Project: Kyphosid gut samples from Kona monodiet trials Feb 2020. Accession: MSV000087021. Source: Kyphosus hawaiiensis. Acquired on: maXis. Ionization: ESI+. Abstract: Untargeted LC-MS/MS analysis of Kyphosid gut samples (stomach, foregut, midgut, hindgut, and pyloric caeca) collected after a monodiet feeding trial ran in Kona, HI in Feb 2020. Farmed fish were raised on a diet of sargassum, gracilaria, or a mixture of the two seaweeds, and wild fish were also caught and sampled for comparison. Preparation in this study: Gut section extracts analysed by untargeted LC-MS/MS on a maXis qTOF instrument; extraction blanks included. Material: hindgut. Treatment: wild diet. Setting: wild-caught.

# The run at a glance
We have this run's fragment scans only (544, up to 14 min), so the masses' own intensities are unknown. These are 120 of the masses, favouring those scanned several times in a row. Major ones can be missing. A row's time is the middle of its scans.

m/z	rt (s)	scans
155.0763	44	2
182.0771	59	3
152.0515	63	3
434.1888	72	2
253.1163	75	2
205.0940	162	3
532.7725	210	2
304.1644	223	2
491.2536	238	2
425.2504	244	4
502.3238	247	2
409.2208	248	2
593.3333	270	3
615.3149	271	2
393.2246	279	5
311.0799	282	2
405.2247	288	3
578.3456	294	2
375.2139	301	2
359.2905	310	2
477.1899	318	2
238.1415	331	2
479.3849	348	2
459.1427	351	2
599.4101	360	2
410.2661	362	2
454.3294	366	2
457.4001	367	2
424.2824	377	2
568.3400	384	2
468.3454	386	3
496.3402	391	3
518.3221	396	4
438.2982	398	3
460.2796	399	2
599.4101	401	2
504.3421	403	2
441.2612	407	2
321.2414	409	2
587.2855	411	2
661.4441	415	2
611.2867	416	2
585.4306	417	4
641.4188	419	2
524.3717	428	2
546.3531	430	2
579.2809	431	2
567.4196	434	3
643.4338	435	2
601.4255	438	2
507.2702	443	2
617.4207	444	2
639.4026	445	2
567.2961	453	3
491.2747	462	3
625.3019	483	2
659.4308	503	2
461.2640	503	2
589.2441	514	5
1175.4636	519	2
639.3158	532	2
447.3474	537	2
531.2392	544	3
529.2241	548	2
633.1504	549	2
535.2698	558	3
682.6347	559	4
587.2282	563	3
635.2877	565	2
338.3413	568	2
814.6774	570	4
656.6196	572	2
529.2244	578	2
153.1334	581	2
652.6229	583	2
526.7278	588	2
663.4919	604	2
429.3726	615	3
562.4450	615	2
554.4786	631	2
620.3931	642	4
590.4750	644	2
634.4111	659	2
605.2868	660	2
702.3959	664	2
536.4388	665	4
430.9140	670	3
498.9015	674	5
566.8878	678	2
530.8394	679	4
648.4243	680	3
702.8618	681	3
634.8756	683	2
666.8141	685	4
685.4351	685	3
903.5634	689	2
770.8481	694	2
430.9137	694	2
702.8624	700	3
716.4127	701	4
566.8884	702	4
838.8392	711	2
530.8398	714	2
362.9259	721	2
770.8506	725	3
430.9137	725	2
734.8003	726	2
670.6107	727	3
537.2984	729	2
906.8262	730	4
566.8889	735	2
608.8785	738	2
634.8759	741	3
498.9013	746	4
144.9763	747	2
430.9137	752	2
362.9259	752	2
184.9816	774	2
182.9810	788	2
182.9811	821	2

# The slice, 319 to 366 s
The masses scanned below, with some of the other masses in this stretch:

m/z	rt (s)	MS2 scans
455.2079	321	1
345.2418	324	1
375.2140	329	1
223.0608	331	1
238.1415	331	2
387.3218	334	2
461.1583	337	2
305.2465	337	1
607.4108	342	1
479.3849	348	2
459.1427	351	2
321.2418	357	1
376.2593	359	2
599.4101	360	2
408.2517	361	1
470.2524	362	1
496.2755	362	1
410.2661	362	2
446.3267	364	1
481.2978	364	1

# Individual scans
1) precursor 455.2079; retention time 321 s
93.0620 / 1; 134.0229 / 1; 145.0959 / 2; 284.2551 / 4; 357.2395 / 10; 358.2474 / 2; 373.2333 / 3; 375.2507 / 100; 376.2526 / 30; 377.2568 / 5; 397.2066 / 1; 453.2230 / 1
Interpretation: C21H36NaO7S+; most likely C21H36O7S as [M+Na]+. No structure assigned.
Peak assignments: m/z 357.2395 C21H34NaO3+ (H2O4S lost) | m/z 375.2507 C21H36NaO4+ (SO3 lost)

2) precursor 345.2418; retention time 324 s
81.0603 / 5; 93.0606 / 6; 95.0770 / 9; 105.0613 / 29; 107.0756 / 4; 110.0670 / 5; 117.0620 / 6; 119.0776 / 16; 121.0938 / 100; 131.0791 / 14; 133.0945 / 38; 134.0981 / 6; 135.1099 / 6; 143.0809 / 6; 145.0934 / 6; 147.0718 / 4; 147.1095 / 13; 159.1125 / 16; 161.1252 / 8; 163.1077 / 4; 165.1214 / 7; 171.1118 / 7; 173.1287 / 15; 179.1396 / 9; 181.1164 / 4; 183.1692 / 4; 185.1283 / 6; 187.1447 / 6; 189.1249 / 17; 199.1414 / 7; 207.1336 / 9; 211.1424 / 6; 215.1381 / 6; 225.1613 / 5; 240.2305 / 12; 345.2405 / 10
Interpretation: Ion formula C22H33O3+; adduct and structure open. This scan alone may not settle the call. Much of the strong signal is not assigned to this ion.

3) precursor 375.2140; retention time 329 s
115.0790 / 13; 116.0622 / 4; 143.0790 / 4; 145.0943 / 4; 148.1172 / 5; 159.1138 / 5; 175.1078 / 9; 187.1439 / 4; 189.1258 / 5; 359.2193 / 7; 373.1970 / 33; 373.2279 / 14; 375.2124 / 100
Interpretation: Tentative composition C20H32NaO5+.

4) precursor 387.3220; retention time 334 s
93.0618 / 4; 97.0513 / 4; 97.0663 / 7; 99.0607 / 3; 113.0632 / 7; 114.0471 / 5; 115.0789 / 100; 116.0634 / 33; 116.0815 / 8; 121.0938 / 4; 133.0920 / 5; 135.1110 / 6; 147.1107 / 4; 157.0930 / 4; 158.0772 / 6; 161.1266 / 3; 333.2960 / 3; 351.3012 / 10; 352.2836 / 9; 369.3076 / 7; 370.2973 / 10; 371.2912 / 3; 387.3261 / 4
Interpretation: Ion formula C21H43N2O4+; adduct and structure open. This scan alone may not settle the call. Much of the strong signal is not assigned to this ion.

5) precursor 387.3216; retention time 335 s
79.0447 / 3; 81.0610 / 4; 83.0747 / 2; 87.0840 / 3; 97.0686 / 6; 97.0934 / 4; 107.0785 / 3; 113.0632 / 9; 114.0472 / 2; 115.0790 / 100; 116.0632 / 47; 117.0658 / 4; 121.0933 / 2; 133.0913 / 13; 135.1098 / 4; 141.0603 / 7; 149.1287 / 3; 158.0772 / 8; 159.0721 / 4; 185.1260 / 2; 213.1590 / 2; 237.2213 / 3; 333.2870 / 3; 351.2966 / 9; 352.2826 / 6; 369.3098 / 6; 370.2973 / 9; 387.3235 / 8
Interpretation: Ion formula C21H43N2O4+; adduct and structure open. This scan alone may not settle the call. Much of the strong signal is not assigned to this ion.

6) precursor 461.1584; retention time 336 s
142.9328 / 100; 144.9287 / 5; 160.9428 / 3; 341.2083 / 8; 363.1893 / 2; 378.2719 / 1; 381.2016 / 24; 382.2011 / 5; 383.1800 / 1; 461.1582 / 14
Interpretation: Tentative composition C18H26N6NaO5S+. Much of the strong signal is not assigned to this ion.

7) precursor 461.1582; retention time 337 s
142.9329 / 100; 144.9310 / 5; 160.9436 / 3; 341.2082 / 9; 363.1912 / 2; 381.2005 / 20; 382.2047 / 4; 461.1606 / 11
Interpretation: Tentative composition C18H26N6NaO5S+. Much of the strong signal is not assigned to this ion.

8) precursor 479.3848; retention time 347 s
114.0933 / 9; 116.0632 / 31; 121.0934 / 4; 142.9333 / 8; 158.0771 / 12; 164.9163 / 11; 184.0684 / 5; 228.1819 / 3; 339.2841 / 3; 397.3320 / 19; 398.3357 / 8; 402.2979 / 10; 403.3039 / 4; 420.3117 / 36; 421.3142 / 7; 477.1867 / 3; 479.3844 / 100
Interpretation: Tentative composition C28H51N2O4+. This scan alone may not settle the call.

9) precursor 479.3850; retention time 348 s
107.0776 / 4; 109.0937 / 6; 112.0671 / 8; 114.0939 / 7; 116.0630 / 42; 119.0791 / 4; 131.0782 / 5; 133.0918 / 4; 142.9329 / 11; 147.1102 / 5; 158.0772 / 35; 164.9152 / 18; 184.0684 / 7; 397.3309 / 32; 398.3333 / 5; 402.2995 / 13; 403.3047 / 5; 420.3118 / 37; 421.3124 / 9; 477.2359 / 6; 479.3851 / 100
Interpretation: Tentative composition C28H51N2O4+. This scan alone may not settle the call.

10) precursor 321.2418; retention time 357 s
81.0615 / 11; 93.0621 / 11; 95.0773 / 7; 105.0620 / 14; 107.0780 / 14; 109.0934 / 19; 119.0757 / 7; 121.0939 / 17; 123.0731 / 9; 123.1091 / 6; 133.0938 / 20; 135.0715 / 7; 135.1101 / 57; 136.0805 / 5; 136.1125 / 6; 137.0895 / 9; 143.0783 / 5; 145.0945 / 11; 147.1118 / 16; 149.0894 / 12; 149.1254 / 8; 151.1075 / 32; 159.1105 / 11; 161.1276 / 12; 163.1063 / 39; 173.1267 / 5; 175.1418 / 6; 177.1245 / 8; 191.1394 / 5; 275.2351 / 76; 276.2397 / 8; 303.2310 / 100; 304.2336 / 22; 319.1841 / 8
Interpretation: Ion formula C20H33O3+; adduct and structure open. This scan alone may not settle the call. Much of the strong signal is not assigned to this ion.

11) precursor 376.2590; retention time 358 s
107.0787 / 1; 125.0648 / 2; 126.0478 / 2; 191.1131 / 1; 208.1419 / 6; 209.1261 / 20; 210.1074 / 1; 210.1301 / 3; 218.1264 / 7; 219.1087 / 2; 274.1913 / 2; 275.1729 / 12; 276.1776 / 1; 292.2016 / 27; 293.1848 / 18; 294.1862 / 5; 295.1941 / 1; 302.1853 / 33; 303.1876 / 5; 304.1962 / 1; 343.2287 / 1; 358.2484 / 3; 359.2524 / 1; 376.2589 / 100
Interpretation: [M+H]+ of C21H33N3O3; best candidate, uncertain: CC(C)(C)C(=O)Nc1cc(NC(=O)C(C)(C)C)cc(NC(=O)C(C)(C)C)c1. This scan alone may not settle the call.
Ranked candidates for C21H33N3O3 [M+H]+: CC(C)(C)C(=O)Nc1cc(NC(=O)C(C)(C)C)cc(NC(=O)C(C)(C)C)c1 0.69 | other 0.31
Peak assignments: m/z 274.1913 C16H24N3O+ | m/z 292.2016 C16H26N3O2+ (C5H8O lost) | m/z 293.1848 C16H25N2O3+ (C5H9N lost) | m/z 302.1853 C17H24N3O2+ (C4H10O lost) | m/z 358.2484 C21H32N3O2+ (H2O lost) | m/z 376.2589 C21H34N3O3+ precursor

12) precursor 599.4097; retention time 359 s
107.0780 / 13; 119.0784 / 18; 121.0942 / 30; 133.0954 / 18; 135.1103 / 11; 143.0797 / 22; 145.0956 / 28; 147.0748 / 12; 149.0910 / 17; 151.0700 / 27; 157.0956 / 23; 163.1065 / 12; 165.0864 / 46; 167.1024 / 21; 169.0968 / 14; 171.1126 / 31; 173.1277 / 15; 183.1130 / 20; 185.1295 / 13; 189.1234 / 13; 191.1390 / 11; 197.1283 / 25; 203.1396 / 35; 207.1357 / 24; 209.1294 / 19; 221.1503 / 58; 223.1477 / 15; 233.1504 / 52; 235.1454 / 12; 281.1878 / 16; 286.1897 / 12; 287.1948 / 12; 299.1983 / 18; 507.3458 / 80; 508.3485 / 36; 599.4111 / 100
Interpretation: Tentative composition C40H55O4+. This scan alone may not settle the call. Much of the strong signal is not assigned to this ion.

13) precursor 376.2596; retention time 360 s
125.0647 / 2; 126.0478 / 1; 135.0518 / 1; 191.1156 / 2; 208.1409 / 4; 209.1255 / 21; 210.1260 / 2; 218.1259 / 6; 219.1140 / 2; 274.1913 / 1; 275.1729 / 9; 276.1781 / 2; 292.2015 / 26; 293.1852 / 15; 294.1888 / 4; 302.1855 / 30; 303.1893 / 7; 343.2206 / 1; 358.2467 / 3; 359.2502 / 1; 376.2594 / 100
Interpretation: [M+H]+ of C21H33N3O3, probably CC(C)(C)C(=O)Nc1cc(NC(=O)C(C)(C)C)cc(NC(=O)C(C)(C)C)c1. This scan alone may not settle the call.
Ranked candidates for C21H33N3O3 [M+H]+: CC(C)(C)C(=O)Nc1cc(NC(=O)C(C)(C)C)cc(NC(=O)C(C)(C)C)c1 0.71 | other 0.29
Peak assignments: m/z 219.1140 C12H15N2O2+ | m/z 274.1913 C16H24N3O+ | m/z 292.2015 C16H26N3O2+ (C5H8O lost) | m/z 293.1852 C16H25N2O3+ (C5H9N lost) | m/z 302.1855 C17H24N3O2+ (C4H10O lost) | m/z 376.2594 C21H34N3O3+ precursor

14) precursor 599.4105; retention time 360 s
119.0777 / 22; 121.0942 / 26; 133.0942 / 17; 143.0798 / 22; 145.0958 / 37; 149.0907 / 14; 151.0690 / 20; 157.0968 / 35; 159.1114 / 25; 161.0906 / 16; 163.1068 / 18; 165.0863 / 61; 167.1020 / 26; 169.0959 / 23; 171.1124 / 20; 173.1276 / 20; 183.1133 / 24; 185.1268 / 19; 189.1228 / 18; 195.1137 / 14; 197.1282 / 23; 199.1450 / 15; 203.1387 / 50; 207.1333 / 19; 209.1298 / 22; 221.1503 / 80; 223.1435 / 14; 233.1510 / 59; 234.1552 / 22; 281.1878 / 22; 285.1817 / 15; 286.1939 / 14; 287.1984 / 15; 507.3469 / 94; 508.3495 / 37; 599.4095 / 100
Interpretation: Tentative composition C40H55O4+. This scan alone may not settle the call. Much of the strong signal is not assigned to this ion.

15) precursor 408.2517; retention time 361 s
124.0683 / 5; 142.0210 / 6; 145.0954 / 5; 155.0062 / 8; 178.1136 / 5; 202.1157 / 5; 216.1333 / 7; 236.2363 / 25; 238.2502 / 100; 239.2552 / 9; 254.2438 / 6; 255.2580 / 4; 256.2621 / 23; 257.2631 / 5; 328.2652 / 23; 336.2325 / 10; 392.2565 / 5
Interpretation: Ion formula C19H39NO6P+; adduct and structure open. This scan alone may not settle the call.

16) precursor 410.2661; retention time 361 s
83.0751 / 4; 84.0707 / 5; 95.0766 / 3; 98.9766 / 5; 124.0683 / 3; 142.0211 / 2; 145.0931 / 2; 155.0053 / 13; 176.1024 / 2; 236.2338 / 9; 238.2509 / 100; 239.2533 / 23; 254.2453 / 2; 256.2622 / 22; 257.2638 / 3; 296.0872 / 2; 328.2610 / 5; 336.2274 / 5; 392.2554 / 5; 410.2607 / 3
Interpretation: Tentative composition C19H41NO6P+. This scan alone may not settle the call.

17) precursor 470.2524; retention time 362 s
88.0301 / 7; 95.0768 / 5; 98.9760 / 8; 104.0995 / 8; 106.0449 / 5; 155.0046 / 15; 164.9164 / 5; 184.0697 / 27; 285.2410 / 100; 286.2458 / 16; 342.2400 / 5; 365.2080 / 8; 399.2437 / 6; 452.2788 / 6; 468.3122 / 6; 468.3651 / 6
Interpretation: Ion formula C20H41NO9P+; adduct and structure open. Class: Glycerophospholipids. This scan alone may not settle the call.
Peak assignments: m/z 285.2410 C17H33O3+ | m/z 342.2400 C15H37NO5P+ | m/z 365.2080 C17H34O6P+

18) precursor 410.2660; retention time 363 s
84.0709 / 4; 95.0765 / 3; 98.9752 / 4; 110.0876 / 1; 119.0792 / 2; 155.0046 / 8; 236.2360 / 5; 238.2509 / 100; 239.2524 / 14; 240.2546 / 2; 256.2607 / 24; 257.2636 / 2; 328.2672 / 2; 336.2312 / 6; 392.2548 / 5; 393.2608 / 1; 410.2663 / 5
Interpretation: Tentative composition C19H41NO6P+. This scan alone may not settle the call.

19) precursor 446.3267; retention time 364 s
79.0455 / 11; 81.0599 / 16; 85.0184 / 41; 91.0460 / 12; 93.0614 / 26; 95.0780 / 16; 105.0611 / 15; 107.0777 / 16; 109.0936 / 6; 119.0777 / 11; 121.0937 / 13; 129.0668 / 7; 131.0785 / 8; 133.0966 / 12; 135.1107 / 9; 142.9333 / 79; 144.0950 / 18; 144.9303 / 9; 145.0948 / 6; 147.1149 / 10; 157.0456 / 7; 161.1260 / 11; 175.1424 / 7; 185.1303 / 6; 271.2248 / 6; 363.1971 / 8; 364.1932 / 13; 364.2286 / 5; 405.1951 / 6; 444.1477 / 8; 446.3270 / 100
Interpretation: Tentative composition C27H44NO4+. Much of the strong signal is not assigned to this ion.

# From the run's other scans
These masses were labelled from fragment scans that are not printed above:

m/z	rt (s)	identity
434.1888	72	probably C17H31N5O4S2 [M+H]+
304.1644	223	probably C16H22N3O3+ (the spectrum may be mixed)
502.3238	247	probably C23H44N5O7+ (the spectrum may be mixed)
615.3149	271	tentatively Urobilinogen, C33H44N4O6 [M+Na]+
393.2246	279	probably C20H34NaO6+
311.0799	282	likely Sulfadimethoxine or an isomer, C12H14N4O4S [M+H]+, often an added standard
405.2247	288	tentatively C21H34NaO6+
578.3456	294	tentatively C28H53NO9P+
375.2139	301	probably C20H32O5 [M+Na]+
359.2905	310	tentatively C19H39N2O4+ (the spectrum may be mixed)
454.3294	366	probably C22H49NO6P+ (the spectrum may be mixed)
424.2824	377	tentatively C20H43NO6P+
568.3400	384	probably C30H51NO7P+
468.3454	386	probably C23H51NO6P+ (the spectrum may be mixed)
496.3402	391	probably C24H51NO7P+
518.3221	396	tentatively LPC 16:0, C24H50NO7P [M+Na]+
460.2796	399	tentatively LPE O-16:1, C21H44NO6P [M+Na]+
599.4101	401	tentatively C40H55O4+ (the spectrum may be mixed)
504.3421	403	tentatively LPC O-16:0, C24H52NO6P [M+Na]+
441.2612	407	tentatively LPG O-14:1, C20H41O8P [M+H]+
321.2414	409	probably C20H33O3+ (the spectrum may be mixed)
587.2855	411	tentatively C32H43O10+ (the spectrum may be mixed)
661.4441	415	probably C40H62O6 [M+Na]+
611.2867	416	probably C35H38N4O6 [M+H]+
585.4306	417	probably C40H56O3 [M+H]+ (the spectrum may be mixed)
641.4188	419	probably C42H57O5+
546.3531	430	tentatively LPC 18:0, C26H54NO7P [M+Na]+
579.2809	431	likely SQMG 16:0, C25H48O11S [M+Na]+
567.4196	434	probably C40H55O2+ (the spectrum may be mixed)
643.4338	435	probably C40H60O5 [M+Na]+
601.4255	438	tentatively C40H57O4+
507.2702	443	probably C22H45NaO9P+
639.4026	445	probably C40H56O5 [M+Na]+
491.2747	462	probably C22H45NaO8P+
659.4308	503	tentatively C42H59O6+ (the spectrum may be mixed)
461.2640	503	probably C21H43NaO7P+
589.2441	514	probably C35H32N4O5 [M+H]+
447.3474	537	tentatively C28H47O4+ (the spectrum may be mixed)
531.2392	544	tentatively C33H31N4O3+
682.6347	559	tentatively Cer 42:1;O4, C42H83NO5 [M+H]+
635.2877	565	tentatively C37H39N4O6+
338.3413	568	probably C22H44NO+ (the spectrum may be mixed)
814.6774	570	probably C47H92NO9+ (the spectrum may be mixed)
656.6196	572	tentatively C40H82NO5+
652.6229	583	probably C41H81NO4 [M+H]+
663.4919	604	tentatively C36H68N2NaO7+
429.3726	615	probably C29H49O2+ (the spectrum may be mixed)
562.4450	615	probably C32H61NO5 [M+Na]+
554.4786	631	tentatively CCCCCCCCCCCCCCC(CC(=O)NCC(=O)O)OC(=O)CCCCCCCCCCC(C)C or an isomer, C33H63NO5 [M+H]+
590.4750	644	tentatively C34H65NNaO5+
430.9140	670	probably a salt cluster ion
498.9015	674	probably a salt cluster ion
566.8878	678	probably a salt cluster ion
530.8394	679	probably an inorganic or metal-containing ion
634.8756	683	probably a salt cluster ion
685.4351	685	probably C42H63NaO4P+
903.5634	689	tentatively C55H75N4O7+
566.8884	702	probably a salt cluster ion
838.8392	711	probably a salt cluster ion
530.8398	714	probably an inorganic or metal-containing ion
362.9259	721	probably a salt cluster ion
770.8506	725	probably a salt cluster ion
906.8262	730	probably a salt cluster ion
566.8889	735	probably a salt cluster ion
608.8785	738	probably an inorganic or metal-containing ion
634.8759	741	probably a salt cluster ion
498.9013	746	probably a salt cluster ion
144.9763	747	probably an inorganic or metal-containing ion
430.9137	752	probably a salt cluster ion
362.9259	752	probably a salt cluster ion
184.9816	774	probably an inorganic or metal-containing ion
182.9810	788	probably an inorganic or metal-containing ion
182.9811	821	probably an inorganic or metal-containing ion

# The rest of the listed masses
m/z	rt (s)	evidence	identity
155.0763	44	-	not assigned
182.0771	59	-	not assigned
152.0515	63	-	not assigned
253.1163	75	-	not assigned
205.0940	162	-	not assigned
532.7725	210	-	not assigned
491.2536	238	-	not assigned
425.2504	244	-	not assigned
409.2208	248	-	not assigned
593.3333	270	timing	probably [M+H]+ of the molecule that gives 615.3149 (tentatively Urobilinogen)
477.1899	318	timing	probably [M+2Na-H]+ of the molecule that gives 455.2079 (C21H36O7S)
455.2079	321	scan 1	probably C21H36O7S [M+Na]+
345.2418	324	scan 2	probably C22H33O3+ (the spectrum may be mixed)
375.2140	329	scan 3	tentatively C20H32NaO5+
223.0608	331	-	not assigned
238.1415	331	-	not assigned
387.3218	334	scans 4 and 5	probably C21H43N2O4+ (the spectrum may be mixed)
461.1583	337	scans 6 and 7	tentatively C18H26N6NaO5S+ (the spectrum may be mixed)
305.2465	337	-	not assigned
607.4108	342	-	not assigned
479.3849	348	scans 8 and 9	tentatively C28H51N2O4+
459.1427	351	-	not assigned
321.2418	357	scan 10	probably C20H33O3+ (the spectrum may be mixed)
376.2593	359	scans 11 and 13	likely CC(C)(C)C(=O)Nc1cc(NC(=O)C(C)(C)C)cc(NC(=O)C(C)(C)C)c1, C21H33N3O3 [M+H]+, usually a lab contaminant
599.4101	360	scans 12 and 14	tentatively C40H55O4+ (the spectrum may be mixed)
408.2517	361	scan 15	probably C19H39NO6P+
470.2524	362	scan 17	probably C20H41NO9P+
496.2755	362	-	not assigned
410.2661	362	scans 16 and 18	tentatively C19H41NO6P+
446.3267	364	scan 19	tentatively C27H44NO4+ (the spectrum may be mixed)
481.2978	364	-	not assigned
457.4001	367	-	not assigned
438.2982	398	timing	probably [M+H]+ of the molecule that gives 460.2796 (tentatively LPE O-16:1)
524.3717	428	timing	probably [M+H]+ of the molecule that gives 546.3531 (tentatively LPC 18:0)
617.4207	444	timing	probably [M+H]+ of the molecule that gives 639.4026 (C40H56O5)
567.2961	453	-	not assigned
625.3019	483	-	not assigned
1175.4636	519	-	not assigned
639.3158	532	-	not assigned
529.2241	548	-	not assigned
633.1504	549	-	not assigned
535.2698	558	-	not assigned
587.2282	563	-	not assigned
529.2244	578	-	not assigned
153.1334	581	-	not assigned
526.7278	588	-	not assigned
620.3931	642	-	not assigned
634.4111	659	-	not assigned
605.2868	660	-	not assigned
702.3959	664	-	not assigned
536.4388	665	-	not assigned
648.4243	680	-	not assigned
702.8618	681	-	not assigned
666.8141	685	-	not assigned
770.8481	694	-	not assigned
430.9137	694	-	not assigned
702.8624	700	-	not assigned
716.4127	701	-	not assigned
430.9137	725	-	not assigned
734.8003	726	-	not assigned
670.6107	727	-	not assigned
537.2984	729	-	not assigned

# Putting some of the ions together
- At 271 s, 2 masses probably come from one molecule, tentatively Urobilinogen (C33H44N4O6): 615.3149 [M+Na]+ and 593.3333 [M+H]+.
- At 321 s, 2 masses probably come from one molecule, C21H36O7S: 455.2079 [M+Na]+ and 477.1899 [M+2Na-H]+.
- At 399 s, 2 masses probably come from one molecule, tentatively LPE O-16:1 (C21H44NO6P): 460.2796 [M+Na]+ and 438.2982 [M+H]+.
- At 430 s, 2 masses probably come from one molecule, tentatively LPC 18:0 (C26H54NO7P): 546.3531 [M+Na]+ and 524.3717 [M+H]+.
- At 445 s, 2 masses probably come from one molecule, C40H56O5: 639.4026 [M+Na]+ and 617.4207 [M+H]+.